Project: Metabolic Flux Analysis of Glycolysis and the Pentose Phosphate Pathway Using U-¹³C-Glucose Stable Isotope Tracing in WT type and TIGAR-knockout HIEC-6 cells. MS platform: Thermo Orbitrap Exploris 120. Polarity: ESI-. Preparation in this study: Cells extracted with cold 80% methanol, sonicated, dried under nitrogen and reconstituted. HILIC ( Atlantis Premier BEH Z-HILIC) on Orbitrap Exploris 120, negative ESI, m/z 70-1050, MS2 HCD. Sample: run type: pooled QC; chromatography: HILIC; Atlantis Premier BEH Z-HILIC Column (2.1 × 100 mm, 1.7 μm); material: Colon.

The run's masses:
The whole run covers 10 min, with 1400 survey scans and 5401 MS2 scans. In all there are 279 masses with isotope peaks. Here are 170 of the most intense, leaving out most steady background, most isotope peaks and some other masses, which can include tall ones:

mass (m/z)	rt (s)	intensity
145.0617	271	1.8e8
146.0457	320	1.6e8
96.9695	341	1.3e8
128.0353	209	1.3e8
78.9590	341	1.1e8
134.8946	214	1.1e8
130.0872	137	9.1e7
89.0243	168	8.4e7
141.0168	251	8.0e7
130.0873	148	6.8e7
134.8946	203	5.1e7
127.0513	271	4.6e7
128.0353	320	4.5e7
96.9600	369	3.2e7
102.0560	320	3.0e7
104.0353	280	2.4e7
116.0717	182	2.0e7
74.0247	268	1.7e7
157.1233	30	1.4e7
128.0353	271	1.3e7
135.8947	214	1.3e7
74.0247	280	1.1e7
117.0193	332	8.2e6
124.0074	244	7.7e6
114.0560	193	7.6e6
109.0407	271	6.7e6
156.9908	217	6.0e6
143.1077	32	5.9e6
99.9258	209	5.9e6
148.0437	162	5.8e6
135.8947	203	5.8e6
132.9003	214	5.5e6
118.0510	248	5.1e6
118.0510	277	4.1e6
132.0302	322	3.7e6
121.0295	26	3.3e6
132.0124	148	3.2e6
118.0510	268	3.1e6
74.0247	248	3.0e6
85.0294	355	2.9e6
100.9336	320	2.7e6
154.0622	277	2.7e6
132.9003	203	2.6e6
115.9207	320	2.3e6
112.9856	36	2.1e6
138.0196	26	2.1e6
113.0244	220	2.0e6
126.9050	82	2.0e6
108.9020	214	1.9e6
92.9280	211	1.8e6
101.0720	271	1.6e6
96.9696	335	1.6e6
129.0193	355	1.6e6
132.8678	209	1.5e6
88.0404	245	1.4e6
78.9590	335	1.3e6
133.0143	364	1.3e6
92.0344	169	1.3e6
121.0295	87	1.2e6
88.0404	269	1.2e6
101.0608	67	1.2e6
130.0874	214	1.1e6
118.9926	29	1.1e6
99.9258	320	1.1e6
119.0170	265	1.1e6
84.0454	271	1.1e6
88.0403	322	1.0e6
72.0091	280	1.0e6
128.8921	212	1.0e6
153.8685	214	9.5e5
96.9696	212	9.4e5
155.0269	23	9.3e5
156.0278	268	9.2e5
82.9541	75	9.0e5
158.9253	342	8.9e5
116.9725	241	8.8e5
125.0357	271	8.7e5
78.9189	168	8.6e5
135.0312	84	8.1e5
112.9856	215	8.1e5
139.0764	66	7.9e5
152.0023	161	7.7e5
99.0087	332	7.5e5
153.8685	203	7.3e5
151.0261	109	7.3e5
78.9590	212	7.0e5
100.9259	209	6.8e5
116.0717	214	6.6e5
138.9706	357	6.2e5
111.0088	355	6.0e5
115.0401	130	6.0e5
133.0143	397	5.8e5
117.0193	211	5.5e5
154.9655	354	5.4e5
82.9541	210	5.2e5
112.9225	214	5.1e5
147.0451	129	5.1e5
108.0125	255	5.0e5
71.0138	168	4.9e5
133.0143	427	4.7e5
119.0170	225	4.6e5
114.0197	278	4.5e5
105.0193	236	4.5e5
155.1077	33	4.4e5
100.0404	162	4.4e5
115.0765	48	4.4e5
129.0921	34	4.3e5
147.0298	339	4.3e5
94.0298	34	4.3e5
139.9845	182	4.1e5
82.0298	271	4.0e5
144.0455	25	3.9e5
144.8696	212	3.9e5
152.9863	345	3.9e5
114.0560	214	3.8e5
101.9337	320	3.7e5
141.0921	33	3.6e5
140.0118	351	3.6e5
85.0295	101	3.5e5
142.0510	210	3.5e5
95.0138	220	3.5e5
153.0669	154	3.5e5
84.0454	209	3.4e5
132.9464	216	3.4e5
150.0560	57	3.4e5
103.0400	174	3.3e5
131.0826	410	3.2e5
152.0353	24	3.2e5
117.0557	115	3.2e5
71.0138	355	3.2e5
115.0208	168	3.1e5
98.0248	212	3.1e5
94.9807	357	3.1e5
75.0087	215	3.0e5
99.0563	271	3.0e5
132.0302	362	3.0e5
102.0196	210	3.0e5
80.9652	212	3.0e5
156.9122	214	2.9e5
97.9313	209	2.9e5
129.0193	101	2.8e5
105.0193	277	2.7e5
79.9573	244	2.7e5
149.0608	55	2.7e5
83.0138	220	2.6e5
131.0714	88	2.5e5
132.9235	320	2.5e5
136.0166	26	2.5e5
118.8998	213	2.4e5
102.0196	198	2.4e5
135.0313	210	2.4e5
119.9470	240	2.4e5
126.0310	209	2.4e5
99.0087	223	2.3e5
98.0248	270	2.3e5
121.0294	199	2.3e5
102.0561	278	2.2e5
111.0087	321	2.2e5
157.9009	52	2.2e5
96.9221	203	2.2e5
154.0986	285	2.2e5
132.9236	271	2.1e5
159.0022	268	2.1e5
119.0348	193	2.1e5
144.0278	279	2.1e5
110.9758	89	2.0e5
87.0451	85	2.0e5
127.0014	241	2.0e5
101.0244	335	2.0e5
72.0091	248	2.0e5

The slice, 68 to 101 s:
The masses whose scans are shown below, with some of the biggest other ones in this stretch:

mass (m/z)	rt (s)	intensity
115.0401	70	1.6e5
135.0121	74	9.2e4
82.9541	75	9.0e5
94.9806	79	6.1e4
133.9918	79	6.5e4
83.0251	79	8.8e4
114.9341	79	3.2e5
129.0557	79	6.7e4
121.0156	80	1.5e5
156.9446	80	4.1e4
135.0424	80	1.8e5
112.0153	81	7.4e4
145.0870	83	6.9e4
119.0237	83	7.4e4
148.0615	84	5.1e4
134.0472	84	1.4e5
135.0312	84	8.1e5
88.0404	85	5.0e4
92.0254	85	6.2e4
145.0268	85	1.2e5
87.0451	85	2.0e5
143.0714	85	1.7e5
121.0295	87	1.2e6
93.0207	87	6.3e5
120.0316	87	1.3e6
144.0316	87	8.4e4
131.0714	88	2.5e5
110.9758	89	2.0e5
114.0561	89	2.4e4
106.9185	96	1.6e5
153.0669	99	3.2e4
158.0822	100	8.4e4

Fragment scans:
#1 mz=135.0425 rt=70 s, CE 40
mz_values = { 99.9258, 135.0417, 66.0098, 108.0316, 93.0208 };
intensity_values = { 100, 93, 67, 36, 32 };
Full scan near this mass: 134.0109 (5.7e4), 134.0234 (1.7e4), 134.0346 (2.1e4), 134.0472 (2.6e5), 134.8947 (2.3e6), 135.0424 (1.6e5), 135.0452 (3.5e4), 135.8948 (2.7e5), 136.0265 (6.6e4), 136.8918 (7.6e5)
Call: Ion C4H3N6-, likely [M-H]- of C4H4N6; structure open. Confidence 0.99. The spectrum may be mixed.
Ranked candidates for C4H4N6 [M-H]-: [1,2,4]triazolo[1,5-a][1,3,5]triazin-7-amine, Nc1ncnc2ncnn12 (0.05); 4,6-diamino-1,3,5-triazine-2-carbonitrile, N#Cc1nc(N)nc(N)n1 (0.05); N=c1nc2nc[nH]nc-2[nH]1 (in silico) (0.03); none of these (0.87)

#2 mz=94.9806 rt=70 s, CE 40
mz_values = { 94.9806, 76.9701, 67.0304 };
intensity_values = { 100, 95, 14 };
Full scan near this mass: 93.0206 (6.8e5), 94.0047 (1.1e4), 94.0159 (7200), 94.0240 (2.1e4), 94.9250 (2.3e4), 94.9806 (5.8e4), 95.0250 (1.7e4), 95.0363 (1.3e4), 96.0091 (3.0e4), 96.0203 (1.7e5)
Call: Reads as inorganic or metal-containing ion. Confidence 0.80.

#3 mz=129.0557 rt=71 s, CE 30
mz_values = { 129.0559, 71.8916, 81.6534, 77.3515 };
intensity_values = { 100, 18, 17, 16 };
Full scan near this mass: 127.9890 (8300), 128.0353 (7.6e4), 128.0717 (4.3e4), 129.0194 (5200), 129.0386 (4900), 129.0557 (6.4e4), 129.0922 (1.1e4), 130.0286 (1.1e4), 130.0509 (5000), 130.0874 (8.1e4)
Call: Ion formula C6H9O3-; adduct and structure open. A better scan would help confirm this.

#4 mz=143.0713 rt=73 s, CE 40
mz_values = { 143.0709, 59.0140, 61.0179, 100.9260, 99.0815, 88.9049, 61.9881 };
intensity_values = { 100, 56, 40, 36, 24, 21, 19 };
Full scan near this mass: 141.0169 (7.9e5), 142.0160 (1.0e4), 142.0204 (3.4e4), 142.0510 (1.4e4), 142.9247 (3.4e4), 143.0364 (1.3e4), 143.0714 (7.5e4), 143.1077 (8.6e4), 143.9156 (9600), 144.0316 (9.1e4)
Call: Ion formula C7H11O3-; adduct and structure open. The spectrum may be mixed.

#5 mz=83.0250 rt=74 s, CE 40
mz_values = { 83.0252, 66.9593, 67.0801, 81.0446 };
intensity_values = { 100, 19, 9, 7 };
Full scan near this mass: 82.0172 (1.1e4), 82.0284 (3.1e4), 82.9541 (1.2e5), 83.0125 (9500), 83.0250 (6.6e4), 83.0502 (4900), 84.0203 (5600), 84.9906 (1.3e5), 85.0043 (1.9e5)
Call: Best ion formula, uncertain: C3H3N2O-. The spectrum may be mixed.

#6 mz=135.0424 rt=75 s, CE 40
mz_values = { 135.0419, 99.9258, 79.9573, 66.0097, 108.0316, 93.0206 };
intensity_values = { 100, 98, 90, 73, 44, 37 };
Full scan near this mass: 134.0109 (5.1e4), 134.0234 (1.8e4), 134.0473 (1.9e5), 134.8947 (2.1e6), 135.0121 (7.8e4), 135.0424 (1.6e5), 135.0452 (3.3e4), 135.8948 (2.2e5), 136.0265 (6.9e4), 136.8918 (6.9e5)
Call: Ion C4H3N6-, likely [M-H]- of C4H4N6; structure open. The spectrum may be mixed.

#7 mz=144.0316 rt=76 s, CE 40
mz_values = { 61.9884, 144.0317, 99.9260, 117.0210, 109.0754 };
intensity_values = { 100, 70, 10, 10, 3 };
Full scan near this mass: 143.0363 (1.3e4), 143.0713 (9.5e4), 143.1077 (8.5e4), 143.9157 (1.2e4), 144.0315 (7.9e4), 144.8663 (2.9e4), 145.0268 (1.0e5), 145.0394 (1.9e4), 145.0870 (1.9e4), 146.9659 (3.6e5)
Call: Best ion formula, uncertain: C6H2N5-. Some main peaks are unassigned, so the spectrum may be mixed.

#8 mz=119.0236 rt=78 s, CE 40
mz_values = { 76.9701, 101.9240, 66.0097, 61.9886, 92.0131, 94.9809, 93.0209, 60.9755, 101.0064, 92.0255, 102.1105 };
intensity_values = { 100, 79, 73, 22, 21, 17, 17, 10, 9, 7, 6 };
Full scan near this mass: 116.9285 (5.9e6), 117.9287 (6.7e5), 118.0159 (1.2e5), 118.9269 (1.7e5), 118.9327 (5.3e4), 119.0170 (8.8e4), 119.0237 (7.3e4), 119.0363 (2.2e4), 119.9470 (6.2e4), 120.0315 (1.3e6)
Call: Not annotated. The spectrum may be mixed.

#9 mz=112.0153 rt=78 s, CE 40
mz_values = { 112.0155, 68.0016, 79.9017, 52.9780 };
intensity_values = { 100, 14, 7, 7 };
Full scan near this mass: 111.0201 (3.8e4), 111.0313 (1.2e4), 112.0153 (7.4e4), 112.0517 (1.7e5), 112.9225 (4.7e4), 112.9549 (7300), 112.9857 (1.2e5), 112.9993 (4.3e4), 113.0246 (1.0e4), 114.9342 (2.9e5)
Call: Ion C3H2N3O2-, likely [M-H]- of C3H3N3O2; structure open. Confidence 0.76. The spectrum may be mixed.
Peaks: 68.0016 = C2N2O-•; 112.0155 = C3H2N3O2- precursor
Ranked candidates for C3H3N3O2 [M-H]-: Nitroimidazole, O=[N+]([O-])c1ncc[nH]1 (0.37); 5-nitro-1H-imidazole, O=[N+]([O-])c1cnc[nH]1 (0.04); none of these (0.59)

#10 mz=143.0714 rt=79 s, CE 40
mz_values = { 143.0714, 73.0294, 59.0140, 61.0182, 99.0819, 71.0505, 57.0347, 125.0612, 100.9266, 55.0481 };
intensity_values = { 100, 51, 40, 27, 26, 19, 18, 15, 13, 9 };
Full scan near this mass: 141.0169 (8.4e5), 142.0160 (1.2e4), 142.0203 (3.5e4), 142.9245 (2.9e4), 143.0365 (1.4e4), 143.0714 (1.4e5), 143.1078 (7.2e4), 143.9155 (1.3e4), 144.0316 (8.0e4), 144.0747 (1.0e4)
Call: Ion C7H11O3-, likely [M-H]- of C7H12O3; structure open. Confidence 0.77.
Peaks: 57.0347 = C3H5O- (C4H6O2 lost); 59.0140 = C2H3O2- (C5H8O lost); 71.0505 = C4H7O- (C3H4O2 lost); 73.0294 = C3H5O2- (C4H6O lost); 99.0819 = C6H11O- (CO2 lost); 125.0612 = C7H9O2- (H2O lost); 143.0714 = C7H11O3- precursor

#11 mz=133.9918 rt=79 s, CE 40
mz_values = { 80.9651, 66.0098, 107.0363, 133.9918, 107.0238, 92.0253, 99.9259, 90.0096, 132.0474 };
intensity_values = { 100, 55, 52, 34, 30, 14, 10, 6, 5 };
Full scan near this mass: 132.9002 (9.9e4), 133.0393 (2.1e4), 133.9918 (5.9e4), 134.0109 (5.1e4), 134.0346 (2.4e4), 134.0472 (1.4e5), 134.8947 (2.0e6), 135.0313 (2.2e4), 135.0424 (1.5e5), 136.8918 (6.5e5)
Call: Unassigned. The spectrum may be mixed.

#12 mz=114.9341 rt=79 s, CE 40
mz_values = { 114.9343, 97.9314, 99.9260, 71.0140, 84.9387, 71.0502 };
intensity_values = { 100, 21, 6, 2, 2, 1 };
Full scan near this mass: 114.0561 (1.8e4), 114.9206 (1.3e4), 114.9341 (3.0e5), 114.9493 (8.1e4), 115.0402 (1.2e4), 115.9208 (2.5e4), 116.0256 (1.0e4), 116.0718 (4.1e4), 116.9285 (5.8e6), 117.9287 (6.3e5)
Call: Unassigned.

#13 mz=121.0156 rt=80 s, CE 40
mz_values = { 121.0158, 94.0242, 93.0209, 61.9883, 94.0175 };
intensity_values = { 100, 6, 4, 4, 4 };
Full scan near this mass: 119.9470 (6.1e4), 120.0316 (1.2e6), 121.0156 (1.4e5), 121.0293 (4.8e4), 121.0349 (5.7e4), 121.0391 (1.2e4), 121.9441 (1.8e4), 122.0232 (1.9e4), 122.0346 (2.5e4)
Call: Best ion formula, uncertain: C4HN4O-. A better scan would help confirm this.

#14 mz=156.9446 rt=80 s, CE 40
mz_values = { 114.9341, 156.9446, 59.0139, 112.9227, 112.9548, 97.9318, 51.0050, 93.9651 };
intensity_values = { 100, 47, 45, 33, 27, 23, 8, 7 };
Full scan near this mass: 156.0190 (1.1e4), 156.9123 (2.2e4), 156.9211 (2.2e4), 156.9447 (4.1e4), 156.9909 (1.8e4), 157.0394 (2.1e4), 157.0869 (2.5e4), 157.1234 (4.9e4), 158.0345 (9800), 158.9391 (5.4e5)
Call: Reads as nickel adduct ion (NiC5H2NNa-). Confidence 0.86. The spectrum may be mixed.

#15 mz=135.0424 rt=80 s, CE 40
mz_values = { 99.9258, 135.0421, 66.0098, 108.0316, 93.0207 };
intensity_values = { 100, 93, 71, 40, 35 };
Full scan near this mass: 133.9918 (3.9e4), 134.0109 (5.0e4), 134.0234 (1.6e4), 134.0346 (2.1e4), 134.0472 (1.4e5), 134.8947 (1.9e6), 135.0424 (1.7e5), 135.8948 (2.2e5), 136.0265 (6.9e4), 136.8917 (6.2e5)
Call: Ion C4H3N6-, likely [M-H]- of C4H4N6; structure open. Confidence 0.99. The spectrum may be mixed.
Ranked candidates for C4H4N6 [M-H]-: [1,2,4]triazolo[1,5-a][1,3,5]triazin-7-amine, Nc1ncnc2ncnn12 (0.05); 4,6-diamino-1,3,5-triazine-2-carbonitrile, N#Cc1nc(N)nc(N)n1 (0.05); N=c1nc2nc[nH]nc-2[nH]1 (in silico) (0.03); none of these (0.87)

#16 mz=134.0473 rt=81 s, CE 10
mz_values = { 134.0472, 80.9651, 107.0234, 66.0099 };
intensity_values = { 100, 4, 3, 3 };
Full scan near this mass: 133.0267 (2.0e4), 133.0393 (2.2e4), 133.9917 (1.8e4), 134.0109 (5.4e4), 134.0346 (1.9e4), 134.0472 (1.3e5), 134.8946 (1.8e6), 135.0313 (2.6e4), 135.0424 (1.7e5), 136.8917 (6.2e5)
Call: Ion formula C5H4N5-; adduct and structure open. Confidence 0.95.

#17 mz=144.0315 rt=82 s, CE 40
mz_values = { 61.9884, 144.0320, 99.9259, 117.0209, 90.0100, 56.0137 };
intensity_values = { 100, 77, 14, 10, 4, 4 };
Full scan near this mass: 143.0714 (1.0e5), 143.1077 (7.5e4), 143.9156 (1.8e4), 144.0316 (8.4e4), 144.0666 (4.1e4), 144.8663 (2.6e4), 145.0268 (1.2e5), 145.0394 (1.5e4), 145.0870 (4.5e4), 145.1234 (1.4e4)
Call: Best ion formula, uncertain: C6H2N5-. Some main peaks are unassigned, so the spectrum may be mixed. The spectrum may be mixed.

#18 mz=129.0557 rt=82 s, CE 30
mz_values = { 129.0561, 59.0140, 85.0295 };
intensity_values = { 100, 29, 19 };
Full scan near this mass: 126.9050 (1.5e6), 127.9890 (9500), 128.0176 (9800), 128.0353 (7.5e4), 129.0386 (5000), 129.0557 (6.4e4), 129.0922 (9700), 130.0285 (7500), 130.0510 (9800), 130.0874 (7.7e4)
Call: Ion formula C6H9O3-; adduct and structure open. Confidence 1.00.
Peaks: 59.0140 = C2H3O2- (C4H6O lost); 85.0295 = C4H5O2- (C2H4O lost); 129.0561 = C6H9O3- precursor

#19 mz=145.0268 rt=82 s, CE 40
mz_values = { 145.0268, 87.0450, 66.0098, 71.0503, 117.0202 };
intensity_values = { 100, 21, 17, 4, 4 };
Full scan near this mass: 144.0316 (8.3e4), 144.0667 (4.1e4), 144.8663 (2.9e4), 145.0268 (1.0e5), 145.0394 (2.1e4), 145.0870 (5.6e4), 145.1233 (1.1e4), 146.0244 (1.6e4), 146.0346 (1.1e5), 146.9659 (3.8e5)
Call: Best ion formula, uncertain: C5HN6-. A better scan would help confirm this. The spectrum may be mixed.

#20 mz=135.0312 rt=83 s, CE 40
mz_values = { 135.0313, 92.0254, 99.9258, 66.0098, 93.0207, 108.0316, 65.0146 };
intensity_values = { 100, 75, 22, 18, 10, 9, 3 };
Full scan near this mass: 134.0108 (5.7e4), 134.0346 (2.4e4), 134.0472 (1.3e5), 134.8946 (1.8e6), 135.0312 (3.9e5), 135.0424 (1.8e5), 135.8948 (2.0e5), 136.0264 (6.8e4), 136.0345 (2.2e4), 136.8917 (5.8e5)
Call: Best ion formula, uncertain: C5H3N4O-. This spectrum alone may not be enough to confirm it. Confidence 0.84. The spectrum may be mixed.
Peaks: 65.0146 = C3HN2- (C2H2N2O lost); 92.0254 = C4H2N3- (HNCO lost); 135.0313 = C5H3N4O- precursor

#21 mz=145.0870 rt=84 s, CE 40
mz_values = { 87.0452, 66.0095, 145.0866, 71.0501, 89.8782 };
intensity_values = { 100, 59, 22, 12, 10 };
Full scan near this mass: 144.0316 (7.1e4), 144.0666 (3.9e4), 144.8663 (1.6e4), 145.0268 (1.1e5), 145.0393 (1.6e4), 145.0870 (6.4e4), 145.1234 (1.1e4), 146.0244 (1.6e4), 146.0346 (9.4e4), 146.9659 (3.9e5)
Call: Ion formula C7H13O3-; adduct and structure open. Confidence 0.99.
Peaks: 71.0501 = C4H7O- (C3H6O2 lost); 87.0452 = C4H7O2- (C3H6O lost); 145.0866 = C7H13O3- precursor

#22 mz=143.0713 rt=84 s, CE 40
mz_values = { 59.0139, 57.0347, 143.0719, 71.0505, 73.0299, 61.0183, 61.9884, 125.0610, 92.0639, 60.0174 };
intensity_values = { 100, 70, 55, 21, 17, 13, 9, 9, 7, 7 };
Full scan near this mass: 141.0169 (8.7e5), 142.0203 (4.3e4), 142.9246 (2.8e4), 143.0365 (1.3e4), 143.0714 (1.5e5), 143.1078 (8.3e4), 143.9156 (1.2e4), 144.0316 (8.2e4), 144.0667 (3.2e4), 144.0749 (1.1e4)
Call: Ion C7H11O3-, likely [M-H]- of C7H12O3; structure open. Confidence 0.78.
Peaks: 57.0347 = C3H5O- (C4H6O2 lost); 59.0139 = C2H3O2- (C5H8O lost); 71.0505 = C4H7O- (C3H4O2 lost); 73.0299 = C3H5O2- (C4H6O lost); 125.0610 = C7H9O2- (H2O lost); 143.0719 = C7H11O3- precursor

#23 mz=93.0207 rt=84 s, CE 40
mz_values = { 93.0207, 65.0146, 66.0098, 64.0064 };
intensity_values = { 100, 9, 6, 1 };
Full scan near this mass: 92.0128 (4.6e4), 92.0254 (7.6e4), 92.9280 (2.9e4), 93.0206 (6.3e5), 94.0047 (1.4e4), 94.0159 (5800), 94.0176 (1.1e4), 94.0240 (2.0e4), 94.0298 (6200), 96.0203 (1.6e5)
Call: Ion C3HN4-, likely [M-H]- of C3H2N4; structure open.

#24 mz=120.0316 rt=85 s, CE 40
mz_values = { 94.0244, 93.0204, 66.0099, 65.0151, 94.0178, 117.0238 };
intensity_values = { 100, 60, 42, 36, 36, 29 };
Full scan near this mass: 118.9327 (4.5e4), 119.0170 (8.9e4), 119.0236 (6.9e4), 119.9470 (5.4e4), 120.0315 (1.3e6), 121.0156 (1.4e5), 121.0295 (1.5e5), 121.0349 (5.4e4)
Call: Ion C4H2N5-, likely [M-H]- of C4H3N5; structure open. Some main peaks are unassigned, so the spectrum may be mixed.

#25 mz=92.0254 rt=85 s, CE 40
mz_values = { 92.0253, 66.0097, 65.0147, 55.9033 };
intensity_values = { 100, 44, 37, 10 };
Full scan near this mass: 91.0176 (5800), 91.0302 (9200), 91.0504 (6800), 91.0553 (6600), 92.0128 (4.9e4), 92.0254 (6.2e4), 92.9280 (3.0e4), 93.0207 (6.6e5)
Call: Ion C4H2N3-, likely [M-H]- of C4H3N3; structure open. Confidence 0.92.
Peaks: 65.0147 = C3HN2- (HCN lost); 92.0253 = C4H2N3- precursor

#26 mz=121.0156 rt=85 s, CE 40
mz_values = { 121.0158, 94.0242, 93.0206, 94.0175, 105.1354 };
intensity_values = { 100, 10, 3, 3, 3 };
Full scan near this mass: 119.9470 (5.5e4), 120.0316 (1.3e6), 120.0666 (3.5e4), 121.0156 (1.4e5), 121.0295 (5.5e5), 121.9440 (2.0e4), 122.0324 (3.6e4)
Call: Best ion formula, uncertain: C4HN4O-. A better scan would help confirm this. The spectrum may be mixed.

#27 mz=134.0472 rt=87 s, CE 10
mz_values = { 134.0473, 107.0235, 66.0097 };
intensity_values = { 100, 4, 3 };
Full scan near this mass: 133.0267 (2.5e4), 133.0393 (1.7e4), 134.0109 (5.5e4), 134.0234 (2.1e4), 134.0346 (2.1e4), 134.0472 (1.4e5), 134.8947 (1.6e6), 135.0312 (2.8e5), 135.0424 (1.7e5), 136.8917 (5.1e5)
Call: Ion formula C5H4N5-; adduct and structure open. Confidence 1.00.

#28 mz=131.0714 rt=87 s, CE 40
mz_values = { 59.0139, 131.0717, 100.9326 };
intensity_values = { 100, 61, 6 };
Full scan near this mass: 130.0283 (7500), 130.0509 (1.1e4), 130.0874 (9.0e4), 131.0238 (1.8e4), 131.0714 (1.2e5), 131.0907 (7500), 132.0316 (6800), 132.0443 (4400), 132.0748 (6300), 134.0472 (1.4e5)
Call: Ion formula C6H11O3-; adduct and structure open. A better scan would help confirm this. Confidence 0.98.
Peaks: 59.0139 = C2H3O2- (C4H8O lost); 131.0717 = C6H11O3- precursor

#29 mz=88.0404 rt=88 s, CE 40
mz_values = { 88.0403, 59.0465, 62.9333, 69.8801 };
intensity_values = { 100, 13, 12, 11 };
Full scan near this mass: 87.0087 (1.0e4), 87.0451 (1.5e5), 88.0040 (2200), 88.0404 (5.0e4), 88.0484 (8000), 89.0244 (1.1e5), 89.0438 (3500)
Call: Best ion formula, uncertain: C3H6NO2-.

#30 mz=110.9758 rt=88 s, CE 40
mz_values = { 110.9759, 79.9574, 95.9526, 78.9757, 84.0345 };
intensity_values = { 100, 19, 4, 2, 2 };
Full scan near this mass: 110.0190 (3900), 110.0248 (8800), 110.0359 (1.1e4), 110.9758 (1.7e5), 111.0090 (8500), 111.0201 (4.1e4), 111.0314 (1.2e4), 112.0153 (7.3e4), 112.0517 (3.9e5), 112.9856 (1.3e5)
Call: Tentatively Methyl bisulfate, COS(=O)(=O)O (CH4O4S, [M-H]-). Confidence 0.65.
Ranked candidates for CH4O4S [M-H]-: Methyl bisulfate, COS(=O)(=O)O (0.65); none of these (0.35)

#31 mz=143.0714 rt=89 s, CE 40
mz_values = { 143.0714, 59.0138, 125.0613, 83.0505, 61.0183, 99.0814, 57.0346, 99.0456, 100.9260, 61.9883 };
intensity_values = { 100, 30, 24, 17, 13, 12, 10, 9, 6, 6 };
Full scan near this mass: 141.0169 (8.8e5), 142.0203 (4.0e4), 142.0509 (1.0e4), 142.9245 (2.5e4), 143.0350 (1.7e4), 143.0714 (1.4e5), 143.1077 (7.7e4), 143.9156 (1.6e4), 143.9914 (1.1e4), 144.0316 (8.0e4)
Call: Ion formula C7H11O3-; adduct and structure open. Confidence 1.00.
Peaks: 57.0346 = C3H5O- (C4H6O2 lost); 59.0138 = C2H3O2- (C5H8O lost); 83.0505 = C5H7O- (C2H4O2 lost); 99.0456 = C5H7O2- (C2H4O lost); 99.0814 = C6H11O- (CO2 lost); 125.0613 = C7H9O2- (H2O lost); 143.0714 = C7H11O3- precursor

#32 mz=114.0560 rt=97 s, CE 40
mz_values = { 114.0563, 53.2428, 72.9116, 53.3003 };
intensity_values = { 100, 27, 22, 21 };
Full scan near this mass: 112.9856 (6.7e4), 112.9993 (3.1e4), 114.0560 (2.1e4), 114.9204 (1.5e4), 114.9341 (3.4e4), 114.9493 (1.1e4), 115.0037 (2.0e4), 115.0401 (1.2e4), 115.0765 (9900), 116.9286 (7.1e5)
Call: Best ion formula, uncertain: C5H8NO2-. A better scan would help confirm this.

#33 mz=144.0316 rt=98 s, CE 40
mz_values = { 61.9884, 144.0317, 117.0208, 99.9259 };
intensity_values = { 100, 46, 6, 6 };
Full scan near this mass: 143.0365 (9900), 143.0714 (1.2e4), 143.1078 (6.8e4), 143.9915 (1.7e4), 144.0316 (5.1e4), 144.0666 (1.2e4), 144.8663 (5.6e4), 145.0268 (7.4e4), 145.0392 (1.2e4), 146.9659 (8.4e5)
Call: Best ion formula, uncertain: C6H2N5-. Some main peaks are unassigned, so the spectrum may be mixed. The spectrum may be mixed.

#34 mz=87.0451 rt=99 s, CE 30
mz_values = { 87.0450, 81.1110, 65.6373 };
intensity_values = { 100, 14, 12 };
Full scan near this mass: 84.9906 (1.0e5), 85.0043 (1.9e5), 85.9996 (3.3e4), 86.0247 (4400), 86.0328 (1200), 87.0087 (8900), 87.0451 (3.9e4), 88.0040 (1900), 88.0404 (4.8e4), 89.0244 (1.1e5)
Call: Best ion formula, uncertain: C4H7O2-. May be an in-source fragment.

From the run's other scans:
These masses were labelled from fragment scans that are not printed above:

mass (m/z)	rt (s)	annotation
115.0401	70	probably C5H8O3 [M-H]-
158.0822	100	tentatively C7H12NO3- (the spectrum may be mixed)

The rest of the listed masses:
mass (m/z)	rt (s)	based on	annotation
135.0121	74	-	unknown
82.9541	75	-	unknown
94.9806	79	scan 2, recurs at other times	probably an inorganic or metal-containing ion (perhaps background, or a peak's tail)
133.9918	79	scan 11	unknown
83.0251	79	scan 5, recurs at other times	tentatively C3H3N2O- (the spectrum may be mixed) (perhaps background, or a peak's tail)
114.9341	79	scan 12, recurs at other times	unknown (perhaps background, or a peak's tail)
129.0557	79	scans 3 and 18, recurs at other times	probably C6H9O3- (perhaps background, or a peak's tail)
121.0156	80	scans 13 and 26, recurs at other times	tentatively C4HN4O- (perhaps background, or a peak's tail)
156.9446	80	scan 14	probably a nickel adduct ion
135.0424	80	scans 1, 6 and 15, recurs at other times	probably C4H4N6 [M-H]- (the spectrum may be mixed) (perhaps background, or a peak's tail)
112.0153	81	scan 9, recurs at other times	probably C3H3N3O2 [M-H]- (the spectrum may be mixed) (perhaps background, or a peak's tail)
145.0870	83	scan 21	C7H13O3-
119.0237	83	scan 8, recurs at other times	unknown (perhaps background, or a peak's tail)
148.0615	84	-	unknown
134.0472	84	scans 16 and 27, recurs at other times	C5H4N5- (perhaps background, or a peak's tail)
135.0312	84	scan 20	tentatively C5H3N4O- (the spectrum may be mixed)
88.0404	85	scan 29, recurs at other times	tentatively C3H6NO2- (perhaps background, or a peak's tail)
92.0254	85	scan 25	probably C4H3N3 [M-H]-
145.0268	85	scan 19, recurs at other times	tentatively C5HN6- (the spectrum may be mixed) (perhaps background, or a peak's tail)
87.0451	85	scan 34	tentatively C4H7O2-
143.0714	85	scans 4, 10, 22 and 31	probably C7H12O3 [M-H]-
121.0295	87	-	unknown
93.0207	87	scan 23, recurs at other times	probably C3H2N4 [M-H]- (perhaps background, or a peak's tail)
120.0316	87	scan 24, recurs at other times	probably C4H3N5 [M-H]- (the spectrum may be mixed) (perhaps background, or a peak's tail)
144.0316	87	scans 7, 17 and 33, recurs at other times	tentatively C6H2N5- (the spectrum may be mixed) (perhaps background, or a peak's tail)
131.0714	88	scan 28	probably C6H11O3-
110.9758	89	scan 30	tentatively Methyl bisulfate, CH4O4S [M-H]-
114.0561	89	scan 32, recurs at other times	tentatively C5H8NO2- (perhaps background, or a peak's tail)
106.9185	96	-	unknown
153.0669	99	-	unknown